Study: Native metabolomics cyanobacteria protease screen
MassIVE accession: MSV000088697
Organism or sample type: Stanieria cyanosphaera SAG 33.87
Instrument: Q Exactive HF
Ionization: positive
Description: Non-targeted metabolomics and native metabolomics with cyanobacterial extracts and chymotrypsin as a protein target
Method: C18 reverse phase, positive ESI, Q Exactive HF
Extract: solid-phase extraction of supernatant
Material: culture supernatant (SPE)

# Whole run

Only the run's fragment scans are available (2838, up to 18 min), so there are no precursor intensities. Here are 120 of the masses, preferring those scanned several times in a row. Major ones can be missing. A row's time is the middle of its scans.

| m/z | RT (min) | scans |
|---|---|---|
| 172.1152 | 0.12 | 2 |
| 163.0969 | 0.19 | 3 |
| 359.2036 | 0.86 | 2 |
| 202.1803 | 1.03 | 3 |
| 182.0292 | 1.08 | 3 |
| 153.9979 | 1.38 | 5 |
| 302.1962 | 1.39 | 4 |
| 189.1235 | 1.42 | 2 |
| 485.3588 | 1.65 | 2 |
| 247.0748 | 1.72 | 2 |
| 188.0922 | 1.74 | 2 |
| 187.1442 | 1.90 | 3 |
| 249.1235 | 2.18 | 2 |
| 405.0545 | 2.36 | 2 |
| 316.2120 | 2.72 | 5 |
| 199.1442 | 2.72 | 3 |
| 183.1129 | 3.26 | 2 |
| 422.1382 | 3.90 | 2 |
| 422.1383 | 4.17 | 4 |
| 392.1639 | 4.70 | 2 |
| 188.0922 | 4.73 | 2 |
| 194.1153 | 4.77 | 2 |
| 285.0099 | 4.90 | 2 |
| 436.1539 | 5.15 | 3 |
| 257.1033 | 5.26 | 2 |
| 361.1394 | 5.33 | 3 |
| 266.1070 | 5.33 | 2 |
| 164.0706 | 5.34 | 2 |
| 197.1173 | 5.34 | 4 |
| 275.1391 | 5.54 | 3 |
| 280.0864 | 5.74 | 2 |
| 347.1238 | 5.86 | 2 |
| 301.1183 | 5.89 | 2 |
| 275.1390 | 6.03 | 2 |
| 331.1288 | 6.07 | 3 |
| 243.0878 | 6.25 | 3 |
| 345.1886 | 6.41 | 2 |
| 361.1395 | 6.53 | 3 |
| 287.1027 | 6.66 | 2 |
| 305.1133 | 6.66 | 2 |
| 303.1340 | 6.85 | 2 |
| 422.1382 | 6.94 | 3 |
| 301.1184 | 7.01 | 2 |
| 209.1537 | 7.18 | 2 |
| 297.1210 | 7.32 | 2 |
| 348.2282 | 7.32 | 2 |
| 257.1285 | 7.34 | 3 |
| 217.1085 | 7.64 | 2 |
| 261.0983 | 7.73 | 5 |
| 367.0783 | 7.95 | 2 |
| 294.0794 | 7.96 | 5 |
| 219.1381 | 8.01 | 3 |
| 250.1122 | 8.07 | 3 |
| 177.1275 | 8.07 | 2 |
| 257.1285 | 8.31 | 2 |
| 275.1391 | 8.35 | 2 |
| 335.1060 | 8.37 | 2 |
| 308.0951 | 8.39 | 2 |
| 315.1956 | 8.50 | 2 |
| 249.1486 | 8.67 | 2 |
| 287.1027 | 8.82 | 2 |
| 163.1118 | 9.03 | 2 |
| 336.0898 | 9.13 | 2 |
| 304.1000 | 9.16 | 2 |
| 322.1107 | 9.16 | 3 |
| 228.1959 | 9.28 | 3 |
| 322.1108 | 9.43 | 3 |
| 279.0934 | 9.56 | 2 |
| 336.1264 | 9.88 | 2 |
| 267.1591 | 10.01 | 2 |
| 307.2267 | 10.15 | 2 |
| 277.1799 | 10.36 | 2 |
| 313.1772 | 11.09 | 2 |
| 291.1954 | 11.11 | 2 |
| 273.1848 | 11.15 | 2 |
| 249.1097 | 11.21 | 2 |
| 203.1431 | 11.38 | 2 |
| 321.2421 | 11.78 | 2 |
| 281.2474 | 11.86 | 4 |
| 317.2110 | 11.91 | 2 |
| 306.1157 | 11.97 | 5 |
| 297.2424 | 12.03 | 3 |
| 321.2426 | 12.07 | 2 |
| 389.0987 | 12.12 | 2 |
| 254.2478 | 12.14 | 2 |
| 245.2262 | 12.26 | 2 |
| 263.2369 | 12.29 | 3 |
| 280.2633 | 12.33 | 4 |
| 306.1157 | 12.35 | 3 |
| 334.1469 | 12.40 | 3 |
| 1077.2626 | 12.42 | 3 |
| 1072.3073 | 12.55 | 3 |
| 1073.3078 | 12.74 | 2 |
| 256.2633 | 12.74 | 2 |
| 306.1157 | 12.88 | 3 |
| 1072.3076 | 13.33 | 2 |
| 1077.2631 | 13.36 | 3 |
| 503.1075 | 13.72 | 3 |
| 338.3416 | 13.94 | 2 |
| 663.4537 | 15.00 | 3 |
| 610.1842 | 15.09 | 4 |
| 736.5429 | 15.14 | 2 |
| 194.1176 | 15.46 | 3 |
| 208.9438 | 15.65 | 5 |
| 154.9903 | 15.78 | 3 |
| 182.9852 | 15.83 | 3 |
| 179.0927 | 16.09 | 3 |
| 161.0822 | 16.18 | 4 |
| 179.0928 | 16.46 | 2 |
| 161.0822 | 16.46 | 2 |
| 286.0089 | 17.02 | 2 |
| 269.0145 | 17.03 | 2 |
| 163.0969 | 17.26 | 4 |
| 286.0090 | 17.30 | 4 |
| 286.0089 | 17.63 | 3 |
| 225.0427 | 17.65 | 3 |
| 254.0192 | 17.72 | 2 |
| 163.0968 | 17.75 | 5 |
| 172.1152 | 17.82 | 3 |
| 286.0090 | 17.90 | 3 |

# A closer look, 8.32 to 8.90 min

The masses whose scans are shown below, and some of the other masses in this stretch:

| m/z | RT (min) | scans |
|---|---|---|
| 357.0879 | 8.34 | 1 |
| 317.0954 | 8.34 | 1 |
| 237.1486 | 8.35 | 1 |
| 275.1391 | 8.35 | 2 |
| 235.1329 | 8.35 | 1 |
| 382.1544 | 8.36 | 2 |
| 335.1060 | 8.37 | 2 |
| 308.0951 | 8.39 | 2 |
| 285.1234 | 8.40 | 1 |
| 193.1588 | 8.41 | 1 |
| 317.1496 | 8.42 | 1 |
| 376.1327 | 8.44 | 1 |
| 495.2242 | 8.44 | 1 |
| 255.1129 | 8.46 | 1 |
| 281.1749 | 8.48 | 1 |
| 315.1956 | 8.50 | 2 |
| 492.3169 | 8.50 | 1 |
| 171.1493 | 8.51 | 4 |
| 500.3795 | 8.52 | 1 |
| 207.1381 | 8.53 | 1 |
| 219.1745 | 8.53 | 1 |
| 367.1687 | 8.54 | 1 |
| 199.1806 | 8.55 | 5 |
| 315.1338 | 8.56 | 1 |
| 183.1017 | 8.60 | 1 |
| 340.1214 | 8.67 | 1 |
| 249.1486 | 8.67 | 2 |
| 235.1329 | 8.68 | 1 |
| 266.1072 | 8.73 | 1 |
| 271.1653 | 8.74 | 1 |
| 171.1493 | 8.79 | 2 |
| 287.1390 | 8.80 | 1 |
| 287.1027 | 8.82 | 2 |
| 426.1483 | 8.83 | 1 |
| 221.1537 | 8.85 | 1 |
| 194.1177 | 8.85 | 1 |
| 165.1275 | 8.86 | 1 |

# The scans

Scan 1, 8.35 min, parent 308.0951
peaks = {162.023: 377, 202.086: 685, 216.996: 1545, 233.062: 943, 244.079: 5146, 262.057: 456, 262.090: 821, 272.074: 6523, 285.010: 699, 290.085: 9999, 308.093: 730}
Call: Ion C15H18NO4S+, likely [M+H]+ of C15H17NO4S; structure open. (p = 0.81).
Assigned peaks:
- 202.086 C12H12NO2+ loss of C3H6O2S
- 244.079 C14H14NOS+ loss of CH2O2 + H2O
- 262.090 C14H16NO2S+ loss of CH2O2
- 272.074 C15H14NO2S+ loss of 2 H2O
- 290.085 C15H16NO3S+ loss of H2O
- 308.093 C15H18NO4S+ precursor

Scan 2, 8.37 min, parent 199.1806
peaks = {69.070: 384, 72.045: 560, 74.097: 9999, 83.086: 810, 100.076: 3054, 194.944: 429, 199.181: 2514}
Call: Ion C11H23N2O+, likely [M+H]+ of C11H22N2O; structure open. (p = 0.96).
Possible structures for C11H22N2O [M+H]+ (probability):
- 3-cyclohexyl-1,1-diethylurea, CCN(CC)C(=O)NC1CCCCC1 (20%)
- other (80%)
Assigned peaks:
- 72.045 C3H6NO+ loss of C8H17N
- 74.097 C4H12N+ loss of C7H11NO
- 83.086 C6H11+ loss of C5H12N2O
- 100.076 C5H10NO+ loss of C6H13N
- 199.181 C11H23N2O+ precursor

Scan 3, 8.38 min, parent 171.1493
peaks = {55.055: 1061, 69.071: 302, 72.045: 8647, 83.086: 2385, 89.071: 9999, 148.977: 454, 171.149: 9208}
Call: Ion C9H19N2O+, likely [M+H]+ of C9H18N2O; structure open. (p = 0.90).
Possible structures for C9H18N2O [M+H]+ (probability):
- 3-Cyclohexyl-1,1-dimethylurea, CN(C)C(=O)NC1CCCCC1 (28%)
- other (72%)
Assigned peaks:
- 55.055 C4H7+ loss of C5H12N2O
- 72.045 C3H6NO+ loss of C6H13N
- 83.086 C6H11+ loss of C3H8N2O
- 89.071 C3H9N2O+ loss of C6H10
- 171.149 C9H19N2O+ precursor

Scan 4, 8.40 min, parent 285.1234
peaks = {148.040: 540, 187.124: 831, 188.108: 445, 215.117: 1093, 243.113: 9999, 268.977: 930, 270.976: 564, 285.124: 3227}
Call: Ion C16H17N2O3+, likely [M+H]+ of C16H16N2O3; structure open. (p = 0.88).
Assigned peaks:
- 148.040 C8H6NO2+ loss of C8H11NO
- 187.124 C12H15N2+ loss of C4H2O3
- 188.108 C12H14NO+ loss of C4H3NO2
- 243.113 C14H15N2O2+ loss of C2H2O
- 285.124 C16H17N2O3+ precursor

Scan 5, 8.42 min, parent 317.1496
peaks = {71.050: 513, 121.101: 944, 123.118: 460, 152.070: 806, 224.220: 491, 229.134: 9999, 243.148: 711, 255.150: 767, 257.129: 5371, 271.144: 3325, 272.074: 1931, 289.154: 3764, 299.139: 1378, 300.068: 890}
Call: Ion C17H21N2O4+, likely [M+H]+ of C17H20N2O4; structure open. (p = 0.83).
Possible structures for C17H20N2O4 [M+H]+ (probability):
- CCC1=C(C)C(=O)NC1=Cc1[nH]c(C=O)c(CCC(=O)O)c1C (in silico) (11%)
- CCC1=C(C)C(=Cc2[nH]c(C=O)c(CCC(=O)O)c2C)NC1=O (in silico) (5%)
- other (84%)
Assigned peaks:
- 71.050 C4H7O+
- 121.101 C9H13+ loss of C8H8N2O4
- 123.118 C9H15+ loss of C8H6N2O4
- 152.070 C8H10NO2+ loss of C9H11NO2
- 229.134 C14H17N2O+ loss of C3H4O3
- 255.150 C16H19N2O+ loss of CH2O3
- 257.129 C15H17N2O2+ loss of C2H4O2
- 271.144 C16H19N2O2+ loss of CH2O2
- 299.139 C17H19N2O3+ loss of H2O

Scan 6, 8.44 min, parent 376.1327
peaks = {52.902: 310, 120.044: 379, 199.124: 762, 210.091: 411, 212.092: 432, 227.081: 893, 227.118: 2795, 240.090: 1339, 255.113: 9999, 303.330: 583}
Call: Ion C18H22N3O4S+, likely [M+H]+ of C18H21N3O4S; structure open. (p = 0.81).
Assigned peaks:
- 199.124 C13H15N2+ loss of C5H7NO4S
- 210.091 C6H16N3O3S+ loss of C12H6O
- 212.092 C10H14NO4+ loss of C8H8N2S
- 227.081 C13H11N2O2+ loss of C5H11NO2S
- 227.118 C14H15N2O+ loss of C4H7NO3S
- 240.090 C14H12N2O2+•
- 255.113 C15H15N2O2+ loss of C3H7NO2S

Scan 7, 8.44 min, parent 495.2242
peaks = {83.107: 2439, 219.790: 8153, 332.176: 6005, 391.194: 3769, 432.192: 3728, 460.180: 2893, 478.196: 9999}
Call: Best ion formula, uncertain: C26H31N4O6+.

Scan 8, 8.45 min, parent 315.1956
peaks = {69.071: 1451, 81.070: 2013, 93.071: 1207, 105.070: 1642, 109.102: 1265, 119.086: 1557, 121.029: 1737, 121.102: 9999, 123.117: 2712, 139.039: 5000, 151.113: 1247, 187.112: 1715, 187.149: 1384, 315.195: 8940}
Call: The ion is C20H27O3+. (p = 1.00).
Assigned peaks:
- 69.071 C5H9+
- 81.070 C6H9+
- 93.071 C7H9+
- 105.070 C8H9+
- 109.102 C8H13+
- 119.086 C9H11+ loss of C11H16O3
- 121.029 C7H5O2+ loss of C13H22O
- 121.102 C9H13+ loss of C11H14O3
- 123.117 C9H15+ loss of C11H12O3
- 139.039 C7H7O3+ loss of C13H20
- 151.113 C10H15O+ loss of C10H12O2
- 187.112 C13H15O+ loss of C7H12O2
- 187.149 C14H19+ loss of C6H8O3
- 315.195 C20H27O3+ precursor

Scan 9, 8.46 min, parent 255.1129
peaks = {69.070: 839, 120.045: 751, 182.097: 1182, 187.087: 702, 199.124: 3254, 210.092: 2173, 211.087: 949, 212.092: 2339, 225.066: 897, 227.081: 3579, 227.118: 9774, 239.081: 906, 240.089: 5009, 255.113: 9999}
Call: The ion is C15H15N2O2+. (p = 0.99).
Assigned peaks:
- 69.070 C5H9+ loss of C10H6N2O2
- 120.045 C7H6NO+ loss of C8H9NO
- 182.097 C13H12N+ loss of C2H3NO2
- 187.087 C11H11N2O+ loss of C4H4O
- 199.124 C13H15N2+ loss of C2O2
- 210.092 C14H12NO+ loss of CH3NO
- 211.087 C13H11N2O+ loss of C2H4O
- 225.066 C13H9N2O2+ loss of C2H6
- 227.118 C14H15N2O+ loss of CO
- 240.089 C14H12N2O2+•
- 255.113 C15H15N2O2+ precursor

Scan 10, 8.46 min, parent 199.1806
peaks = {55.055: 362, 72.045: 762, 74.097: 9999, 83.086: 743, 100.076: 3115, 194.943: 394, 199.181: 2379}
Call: Ion C11H23N2O+, likely [M+H]+ of C11H22N2O; structure open. (p = 0.96).
Possible structures for C11H22N2O [M+H]+ (probability):
- 3-cyclohexyl-1,1-diethylurea, CCN(CC)C(=O)NC1CCCCC1 (20%)
- other (80%)
Assigned peaks:
- 72.045 C3H6NO+ loss of C8H17N
- 74.097 C4H12N+ loss of C7H11NO
- 83.086 C6H11+ loss of C5H12N2O
- 100.076 C5H10NO+ loss of C6H13N
- 199.181 C11H23N2O+ precursor

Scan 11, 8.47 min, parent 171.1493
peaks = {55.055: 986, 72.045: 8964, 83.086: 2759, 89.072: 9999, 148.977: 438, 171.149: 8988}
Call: Ion C9H19N2O+, likely [M+H]+ of C9H18N2O; structure open. (p = 0.91).
Possible structures for C9H18N2O [M+H]+ (probability):
- 3-Cyclohexyl-1,1-dimethylurea, CN(C)C(=O)NC1CCCCC1 (28%)
- other (72%)
Assigned peaks:
- 55.055 C4H7+ loss of C5H12N2O
- 72.045 C3H6NO+ loss of C6H13N
- 83.086 C6H11+ loss of C3H8N2O
- 89.072 C3H9N2O+ loss of C6H10
- 171.149 C9H19N2O+ precursor

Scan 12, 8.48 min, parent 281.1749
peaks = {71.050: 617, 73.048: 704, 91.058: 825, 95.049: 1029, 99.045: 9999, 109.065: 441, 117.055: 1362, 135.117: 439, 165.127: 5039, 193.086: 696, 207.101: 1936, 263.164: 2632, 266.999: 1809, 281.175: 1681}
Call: Ion C16H25O4+, likely [M+H]+ of C16H24O4; structure open. (p = 0.73).
Assigned peaks:
- 71.050 C4H7O+
- 95.049 C6H7O+ loss of C10H18O3
- 99.045 C5H7O2+ loss of C11H18O2
- 109.065 C7H9O+ loss of C9H16O3
- 117.055 C5H9O3+ loss of C11H16O
- 135.117 C10H15+ loss of C6H10O4
- 165.127 C11H17O+ loss of C5H8O3
- 193.086 C11H13O3+ loss of C5H12O
- 207.101 C12H15O3+ loss of C4H10O
- 263.164 C16H23O3+ loss of H2O
- 281.175 C16H25O4+ precursor

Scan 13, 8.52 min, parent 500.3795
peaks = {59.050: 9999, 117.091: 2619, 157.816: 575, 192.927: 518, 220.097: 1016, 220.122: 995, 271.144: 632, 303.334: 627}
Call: [M+NH4]+ of C24H50O9; best candidate, uncertain: PPG (8), CC(O)COC(C)COC(C)COC(C)COC(C)COC(C)COC(C)COC(C)CO. (p = 0.69). Likely class: Organooxygen compounds.
Possible structures for C24H50O9 [M+NH4]+ (probability):
- PPG (8), CC(O)COC(C)COC(C)COC(C)COC(C)COC(C)COC(C)COC(C)CO (69%)
- other (31%)
Assigned peaks:
- 59.050 C3H7O+
- 117.091 C6H13O2+

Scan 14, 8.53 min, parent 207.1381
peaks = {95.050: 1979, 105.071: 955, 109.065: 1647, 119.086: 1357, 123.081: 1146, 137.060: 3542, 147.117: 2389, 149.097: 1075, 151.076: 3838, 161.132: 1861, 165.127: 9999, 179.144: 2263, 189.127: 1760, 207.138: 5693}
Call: The ion is C13H19O2+. (p = 1.00).
Possible structures for C13H18O2 [M+H]+ (probability):
- 4-Oxo-b-ionone, CC(=O)C=CC1=C(C)C(=O)CCC1(C)C (11%)
- 3,5,5-trimethyl-4-[(E)-3-oxobut-1-enyl]cyclohex-2-en-1-one, CC(=O)C=CC1C(C)=CC(=O)CC1(C)C (6%)
- other (83%)
Assigned peaks:
- 95.050 C6H7O+ loss of C7H12O
- 105.071 C8H9+ loss of C5H10O2
- 109.065 C7H9O+ loss of C6H10O
- 119.086 C9H11+ loss of C4H8O2
- 123.081 C8H11O+ loss of C5H8O
- 137.060 C8H9O2+ loss of C5H10
- 147.117 C11H15+ loss of C2H4O2
- 149.097 C10H13O+ loss of C3H6O
- 151.076 C9H11O2+ loss of C4H8
- 161.132 C12H17+ loss of CH2O2
- 165.127 C11H17O+ loss of C2H2O
- 179.144 C12H19O+ loss of CO
- 189.127 C13H17O+ loss of H2O
- 207.138 C13H19O2+ precursor

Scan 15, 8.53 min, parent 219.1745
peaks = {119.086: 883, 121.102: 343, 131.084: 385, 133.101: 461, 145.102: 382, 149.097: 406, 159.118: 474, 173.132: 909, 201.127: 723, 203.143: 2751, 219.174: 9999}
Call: The ion is C15H23O+. (p = 1.00).
Assigned peaks:
- 119.086 C9H11+ loss of C6H12O
- 121.102 C9H13+ loss of C6H10O
- 133.101 C10H13+ loss of C5H10O
- 145.102 C11H13+ loss of C4H10O
- 149.097 C10H13O+ loss of C5H10
- 159.118 C12H15+ loss of C3H8O
- 173.132 C13H17+ loss of C2H6O
- 203.143 C14H19O+ loss of CH4
- 219.174 C15H23O+ precursor

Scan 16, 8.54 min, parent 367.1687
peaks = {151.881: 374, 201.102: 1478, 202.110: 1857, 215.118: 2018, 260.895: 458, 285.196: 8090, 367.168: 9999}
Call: Tentative formulas, best first: C18H27N2O4S+ 0.51. Top candidate: [M+H]+ of C18H26N2O4S. If C18H27N2O4S+: fragments: 285.196 C18H25N2O+, 215.118 C13H15N2O+, 201.102 C12H13N2O+.

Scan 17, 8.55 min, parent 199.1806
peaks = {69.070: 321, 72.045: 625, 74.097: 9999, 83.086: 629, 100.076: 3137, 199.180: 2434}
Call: Ion C11H23N2O+, likely [M+H]+ of C11H22N2O; structure open. (p = 0.96). Likely class: Organic carbonic acids and derivatives.
Possible structures for C11H22N2O [M+H]+ (probability):
- 3-cyclohexyl-1,1-diethylurea, CCN(CC)C(=O)NC1CCCCC1 (20%)
- other (80%)
Assigned peaks:
- 72.045 C3H6NO+ loss of C8H17N
- 74.097 C4H12N+ loss of C7H11NO
- 83.086 C6H11+ loss of C5H12N2O
- 100.076 C5H10NO+ loss of C6H13N
- 199.180 C11H23N2O+ precursor

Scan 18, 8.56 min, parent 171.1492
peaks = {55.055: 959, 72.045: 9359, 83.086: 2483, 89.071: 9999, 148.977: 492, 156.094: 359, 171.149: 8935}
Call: Ion C9H19N2O+, likely [M+H]+ of C9H18N2O; structure open. (p = 0.91).
Possible structures for C9H18N2O [M+H]+ (probability):
- 3-Cyclohexyl-1,1-dimethylurea, CN(C)C(=O)NC1CCCCC1 (28%)
- other (72%)
Assigned peaks:
- 55.055 C4H7+ loss of C5H12N2O
- 72.045 C3H6NO+ loss of C6H13N
- 83.086 C6H11+ loss of C3H8N2O
- 89.071 C3H9N2O+ loss of C6H10
- 171.149 C9H19N2O+ precursor

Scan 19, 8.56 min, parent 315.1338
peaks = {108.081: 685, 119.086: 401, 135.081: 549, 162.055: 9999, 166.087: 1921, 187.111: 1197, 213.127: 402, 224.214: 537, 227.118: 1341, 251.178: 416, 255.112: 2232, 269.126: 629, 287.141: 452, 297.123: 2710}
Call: Ion C17H19N2O4+, likely [M+H]+ of C17H18N2O4; structure open. (p = 0.91).
Assigned peaks:
- 108.081 C7H10N+
- 119.086 C9H11+ loss of C8H8N2O4
- 135.081 C9H11O+ loss of C8H8N2O3
- 162.055 C9H8NO2+ loss of C8H11NO2
- 166.087 C9H12NO2+ loss of C8H7NO2
- 187.111 C13H15O+ loss of C4H4N2O3
- 227.118 C14H15N2O+ loss of C3H4O3
- 287.141 C16H19N2O3+ loss of CO

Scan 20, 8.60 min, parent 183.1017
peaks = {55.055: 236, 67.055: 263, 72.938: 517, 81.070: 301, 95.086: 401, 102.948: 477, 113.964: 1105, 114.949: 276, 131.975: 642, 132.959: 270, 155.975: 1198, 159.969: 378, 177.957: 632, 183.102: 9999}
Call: Best ion formula, uncertain: C10H15O3+.

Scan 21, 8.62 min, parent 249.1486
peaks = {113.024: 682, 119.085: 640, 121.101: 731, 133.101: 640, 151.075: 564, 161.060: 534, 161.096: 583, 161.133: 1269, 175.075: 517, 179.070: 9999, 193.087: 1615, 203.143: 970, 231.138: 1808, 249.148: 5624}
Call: The ion is C15H21O3+. (p = 1.00).
Assigned peaks:
- 113.024 C5H5O3+ loss of C10H16
- 119.085 C9H11+ loss of C6H10O3
- 121.101 C9H13+ loss of C6H8O3
- 133.101 C10H13+ loss of C5H8O3
- 151.075 C9H11O2+ loss of C6H10O
- 161.060 C10H9O2+ loss of C5H12O
- 161.096 C11H13O+ loss of C4H8O2
- 161.133 C12H17+ loss of C3H4O3
- 179.070 C10H11O3+ loss of C5H10
- 193.087 C11H13O3+ loss of C4H8
- 203.143 C14H19O+ loss of CH2O2
- 249.148 C15H21O3+ precursor

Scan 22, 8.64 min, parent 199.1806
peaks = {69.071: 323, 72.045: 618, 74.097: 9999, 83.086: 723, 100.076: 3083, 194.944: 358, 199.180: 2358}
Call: Ion C11H23N2O+, likely [M+H]+ of C11H22N2O; structure open. (p = 0.96).
Possible structures for C11H22N2O [M+H]+ (probability):
- 3-cyclohexyl-1,1-diethylurea, CCN(CC)C(=O)NC1CCCCC1 (20%)
- other (80%)
Assigned peaks:
- 72.045 C3H6NO+ loss of C8H17N
- 74.097 C4H12N+ loss of C7H11NO
- 83.086 C6H11+ loss of C5H12N2O
- 100.076 C5H10NO+ loss of C6H13N
- 199.180 C11H23N2O+ precursor

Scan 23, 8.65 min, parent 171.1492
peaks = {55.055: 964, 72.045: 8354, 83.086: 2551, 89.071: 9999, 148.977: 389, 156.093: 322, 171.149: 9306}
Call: Ion C9H19N2O+, likely [M+H]+ of C9H18N2O; structure open. (p = 0.91).
Possible structures for C9H18N2O [M+H]+ (probability):
- 3-Cyclohexyl-1,1-dimethylurea, CN(C)C(=O)NC1CCCCC1 (28%)
- other (72%)
Assigned peaks:
- 55.055 C4H7+ loss of C5H12N2O
- 72.045 C3H6NO+ loss of C6H13N
- 83.086 C6H11+ loss of C3H8N2O
- 89.071 C3H9N2O+ loss of C6H10
- 171.149 C9H19N2O+ precursor

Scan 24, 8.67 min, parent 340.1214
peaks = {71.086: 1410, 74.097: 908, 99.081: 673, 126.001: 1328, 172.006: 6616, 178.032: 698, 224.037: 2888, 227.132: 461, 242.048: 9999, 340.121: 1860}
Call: Best ion formula, uncertain: C16H22NO5S+. (p = 0.66).
Assigned peaks:
- 71.086 C5H11+
- 74.097 C4H12N+
- 99.081 C6H11O+
- 126.001 C5H4NOS+
- 172.006 C6H6NO3S+ loss of C10H16O2
- 178.032 C9H8NOS+ loss of C7H14O4
- 242.048 C10H12NO4S+ loss of C6H10O
- 340.121 C16H22NO5S+ precursor

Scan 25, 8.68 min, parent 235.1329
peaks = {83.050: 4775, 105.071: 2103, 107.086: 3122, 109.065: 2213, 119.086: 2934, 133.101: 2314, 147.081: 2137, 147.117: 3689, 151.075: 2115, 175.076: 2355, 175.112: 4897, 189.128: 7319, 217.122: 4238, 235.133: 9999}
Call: Ion C14H19O3+, likely [M+H]+ of C14H18O3; structure open. (p = 0.89).
Assigned peaks:
- 83.050 C5H7O+ loss of C9H12O2
- 105.071 C8H9+ loss of C6H10O3
- 107.086 C8H11+ loss of C6H8O3
- 109.065 C7H9O+ loss of C7H10O2
- 119.086 C9H11+ loss of C5H8O3
- 133.101 C10H13+ loss of C4H6O3
- 147.081 C10H11O+ loss of C4H8O2
- 147.117 C11H15+ loss of C3H4O3
- 151.075 C9H11O2+ loss of C5H8O
- 175.076 C11H11O2+ loss of C3H8O
- 175.112 C12H15O+ loss of C2H4O2
- 189.128 C13H17O+ loss of CH2O2
- 217.122 C14H17O2+ loss of H2O
- 235.133 C14H19O3+ precursor

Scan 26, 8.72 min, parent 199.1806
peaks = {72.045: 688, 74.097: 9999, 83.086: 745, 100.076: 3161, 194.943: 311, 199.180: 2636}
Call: Ion C11H23N2O+, likely [M+H]+ of C11H22N2O; structure open. (p = 0.96).
Possible structures for C11H22N2O [M+H]+ (probability):
- 3-cyclohexyl-1,1-diethylurea, CCN(CC)C(=O)NC1CCCCC1 (20%)
- other (80%)
Assigned peaks:
- 72.045 C3H6NO+ loss of C8H17N
- 74.097 C4H12N+ loss of C7H11NO
- 83.086 C6H11+ loss of C5H12N2O
- 100.076 C5H10NO+ loss of C6H13N
- 199.180 C11H23N2O+ precursor

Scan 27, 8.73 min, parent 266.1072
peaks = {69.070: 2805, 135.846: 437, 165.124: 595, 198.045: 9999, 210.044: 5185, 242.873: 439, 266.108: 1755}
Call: Ion C11H16N5OS+, likely [M+H]+ of C11H15N5OS; structure open. (p = 0.97).
Possible structures for C11H15N5OS [M+H]+ (probability):
- CSc1nc(NCC=C(C)C)c2[nH]c(=O)[nH]c2n1 (in silico) (14%)
- other (86%)
Assigned peaks:
- 69.070 C5H9+ loss of C6H7N5OS
- 198.045 C6H8N5OS+ loss of C5H8
- 210.044 C7H8N5OS+ loss of C4H8
- 266.108 C11H16N5OS+ precursor

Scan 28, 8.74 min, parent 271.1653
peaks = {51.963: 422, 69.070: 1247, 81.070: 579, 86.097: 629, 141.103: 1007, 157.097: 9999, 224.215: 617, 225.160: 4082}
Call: Ion C13H23N2O4+, likely [M+H]+ of C13H22N2O4; structure open. (p = 0.85).
Assigned peaks:
- 69.070 C5H9+
- 81.070 C6H9+ loss of C7H14N2O4
- 86.097 C5H12N+ loss of C8H11NO4
- 141.103 C7H13N2O+ loss of C6H10O3
- 157.097 C7H13N2O2+ loss of C6H10O2
- 225.160 C12H21N2O2+ loss of CH2O2

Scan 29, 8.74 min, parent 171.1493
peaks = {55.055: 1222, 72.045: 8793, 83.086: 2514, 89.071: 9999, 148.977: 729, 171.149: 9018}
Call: Ion C9H19N2O+, likely [M+H]+ of C9H18N2O; structure open. (p = 0.91).
Possible structures for C9H18N2O [M+H]+ (probability):
- 3-Cyclohexyl-1,1-dimethylurea, CN(C)C(=O)NC1CCCCC1 (28%)
- other (72%)
Assigned peaks:
- 55.055 C4H7+ loss of C5H12N2O
- 72.045 C3H6NO+ loss of C6H13N
- 83.086 C6H11+ loss of C3H8N2O
- 89.071 C3H9N2O+ loss of C6H10
- 171.149 C9H19N2O+ precursor

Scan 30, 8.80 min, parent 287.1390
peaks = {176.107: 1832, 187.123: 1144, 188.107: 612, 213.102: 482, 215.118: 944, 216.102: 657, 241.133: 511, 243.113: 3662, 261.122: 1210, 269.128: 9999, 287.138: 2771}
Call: The ion is C16H19N2O3+. (p = 0.99).
Assigned peaks:
- 176.107 C11H14NO+ loss of C5H5NO2
- 187.123 C12H15N2+ loss of C4H4O3
- 188.107 C12H14NO+ loss of C4H5NO2
- 213.102 C13H13N2O+ loss of C3H6O2
- 215.118 C13H15N2O+ loss of C3H4O2
- 216.102 C13H14NO2+ loss of C3H5NO
- 241.133 C15H17N2O+ loss of CH2O2
- 243.113 C14H15N2O2+ loss of C2H4O
- 269.128 C16H17N2O2+ loss of H2O
- 287.138 C16H19N2O3+ precursor

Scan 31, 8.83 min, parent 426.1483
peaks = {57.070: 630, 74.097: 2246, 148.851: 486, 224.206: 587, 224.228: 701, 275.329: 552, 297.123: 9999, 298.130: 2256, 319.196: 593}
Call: Fragments with one fitting formula: 74.097 C4H12N+, 57.070 C4H9+.

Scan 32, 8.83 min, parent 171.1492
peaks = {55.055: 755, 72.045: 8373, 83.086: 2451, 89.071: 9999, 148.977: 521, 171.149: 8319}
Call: Ion C9H19N2O+, likely [M+H]+ of C9H18N2O; structure open. (p = 0.91).
Possible structures for C9H18N2O [M+H]+ (probability):
- 3-Cyclohexyl-1,1-dimethylurea, CN(C)C(=O)NC1CCCCC1 (28%)
- other (72%)
Assigned peaks:
- 55.055 C4H7+ loss of C5H12N2O
- 72.045 C3H6NO+ loss of C6H13N
- 83.086 C6H11+ loss of C3H8N2O
- 89.071 C3H9N2O+ loss of C6H10
- 171.149 C9H19N2O+ precursor

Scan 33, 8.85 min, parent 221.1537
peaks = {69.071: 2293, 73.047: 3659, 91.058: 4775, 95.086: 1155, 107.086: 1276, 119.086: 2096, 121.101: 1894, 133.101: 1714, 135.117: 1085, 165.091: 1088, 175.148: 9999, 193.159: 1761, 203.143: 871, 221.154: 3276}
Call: The ion is C14H21O2+. (p = 1.00).
Assigned peaks:
- 69.071 C5H9+ loss of C9H12O2
- 95.086 C7H11+ loss of C7H10O2
- 107.086 C8H11+ loss of C6H10O2
- 119.086 C9H11+ loss of C5H10O2
- 121.101 C9H13+ loss of C5H8O2
- 133.101 C10H13+ loss of C4H8O2
- 135.117 C10H15+ loss of C4H6O2
- 165.091 C10H13O2+ loss of C4H8
- 175.148 C13H19+ loss of CH2O2
- 193.159 C13H21O+ loss of CO
- 203.143 C14H19O+ loss of H2O
- 221.154 C14H21O2+ precursor

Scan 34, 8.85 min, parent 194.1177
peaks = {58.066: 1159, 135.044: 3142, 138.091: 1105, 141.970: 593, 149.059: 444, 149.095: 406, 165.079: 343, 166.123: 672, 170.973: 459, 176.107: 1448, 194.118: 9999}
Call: The ion is C11H16NO2+. (p = 0.94).
Possible structures for C11H15NO2 [M+H]+ (probability):
- 2-amino-1-(4-methoxyphenyl)butan-1-one, CCC(N)C(=O)c1ccc(OC)cc1 (32%)
- other (68%)
Assigned peaks:
- 58.066 C3H8N+ loss of C8H8O2
- 135.044 C8H7O2+ loss of C3H9N
- 138.091 C8H12NO+ loss of C3H4O
- 149.059 C9H9O2+ loss of C2H7N
- 165.079 C9H11NO2+•
- 166.123 C10H16NO+ loss of CO
- 176.107 C11H14NO+ loss of H2O
- 194.118 C11H16NO2+ precursor

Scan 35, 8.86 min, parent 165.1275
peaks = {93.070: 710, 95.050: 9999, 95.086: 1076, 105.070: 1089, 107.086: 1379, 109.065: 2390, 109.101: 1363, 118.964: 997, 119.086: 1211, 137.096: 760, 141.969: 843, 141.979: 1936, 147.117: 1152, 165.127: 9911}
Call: The ion is C11H17O+. (p = 1.00).
Assigned peaks:
- 93.070 C7H9+ loss of C4H8O
- 95.050 C6H7O+ loss of C5H10
- 95.086 C7H11+ loss of C4H6O
- 105.070 C8H9+ loss of C3H8O
- 107.086 C8H11+ loss of C3H6O
- 109.065 C7H9O+ loss of C4H8
- 109.101 C8H13+ loss of C3H4O
- 119.086 C9H11+ loss of C2H6O
- 137.096 C9H13O+ loss of C2H4
- 147.117 C11H15+ loss of H2O
- 165.127 C11H17O+ precursor

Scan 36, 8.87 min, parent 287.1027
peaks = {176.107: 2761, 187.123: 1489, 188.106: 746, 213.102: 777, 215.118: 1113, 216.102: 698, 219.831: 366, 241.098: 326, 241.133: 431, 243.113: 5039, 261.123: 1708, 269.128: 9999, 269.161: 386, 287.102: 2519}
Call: The ion is C15H15N2O4+.

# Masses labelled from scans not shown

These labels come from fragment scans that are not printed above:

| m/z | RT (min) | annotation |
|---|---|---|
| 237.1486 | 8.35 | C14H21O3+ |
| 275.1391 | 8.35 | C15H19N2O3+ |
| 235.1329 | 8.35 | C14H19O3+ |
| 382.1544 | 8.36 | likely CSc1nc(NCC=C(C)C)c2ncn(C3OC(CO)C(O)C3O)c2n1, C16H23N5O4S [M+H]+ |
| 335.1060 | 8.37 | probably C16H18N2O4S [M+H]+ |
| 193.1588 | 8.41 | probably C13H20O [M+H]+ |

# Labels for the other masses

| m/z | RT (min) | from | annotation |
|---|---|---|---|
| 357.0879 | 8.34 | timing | probably [M+Na]+ of the molecule that gives 335.1060 (C16H18N2O4S) |
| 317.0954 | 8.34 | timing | probably [M+H-H2O]+ of the molecule that gives 335.1060 (C16H18N2O4S) |
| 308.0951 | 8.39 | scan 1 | probably C15H17NO4S [M+H]+ |
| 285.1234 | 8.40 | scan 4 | probably C16H16N2O3 [M+H]+ |
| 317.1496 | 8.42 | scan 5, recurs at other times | probably C17H20N2O4 [M+H]+ (perhaps background, or a peak's tail) |
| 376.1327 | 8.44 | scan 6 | probably C18H21N3O4S [M+H]+ |
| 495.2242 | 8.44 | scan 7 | tentatively C26H31N4O6+ |
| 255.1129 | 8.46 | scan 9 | C15H15N2O2+ |
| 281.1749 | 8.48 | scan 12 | probably C16H24O4 [M+H]+ |
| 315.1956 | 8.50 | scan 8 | C20H27O3+ |
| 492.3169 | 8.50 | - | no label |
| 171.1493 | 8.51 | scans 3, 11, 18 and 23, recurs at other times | probably C9H18N2O [M+H]+ (perhaps background, or a peak's tail) |
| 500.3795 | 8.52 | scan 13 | tentatively PPG (8), C24H50O9 [M+NH4]+, usually a lab contaminant |
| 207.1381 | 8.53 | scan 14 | C13H19O2+ |
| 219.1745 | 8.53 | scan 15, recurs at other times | C15H23O+ (perhaps background, or a peak's tail) |
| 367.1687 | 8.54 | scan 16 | no label |
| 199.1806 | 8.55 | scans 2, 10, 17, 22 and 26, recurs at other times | probably C11H22N2O [M+H]+ (perhaps background, or a peak's tail) |
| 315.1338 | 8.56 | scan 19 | probably C17H18N2O4 [M+H]+ |
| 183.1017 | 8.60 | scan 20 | tentatively C10H15O3+ |
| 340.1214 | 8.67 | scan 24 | tentatively C16H22NO5S+ |
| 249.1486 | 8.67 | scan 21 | C15H21O3+ |
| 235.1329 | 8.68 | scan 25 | probably C14H18O3 [M+H]+ |
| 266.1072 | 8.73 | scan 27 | probably C11H15N5OS [M+H]+ |
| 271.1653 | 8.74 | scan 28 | probably C13H22N2O4 [M+H]+ |
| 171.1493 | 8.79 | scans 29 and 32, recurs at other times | probably C9H18N2O [M+H]+ (perhaps background, or a peak's tail) |
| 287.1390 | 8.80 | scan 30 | C16H19N2O3+ |
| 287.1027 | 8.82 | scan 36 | probably C15H15N2O4+ |
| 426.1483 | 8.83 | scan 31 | no label |
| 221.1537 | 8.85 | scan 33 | C14H21O2+ |
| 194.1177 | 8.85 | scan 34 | C11H16NO2+ |
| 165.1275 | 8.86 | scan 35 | C11H17O+ |

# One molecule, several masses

- At 8.37 min, 3 masses probably come from one molecule, C16H18N2O4S: 335.1060 [M+H]+, 357.0879 [M+Na]+ and 317.0954 [M+H-H2O]+.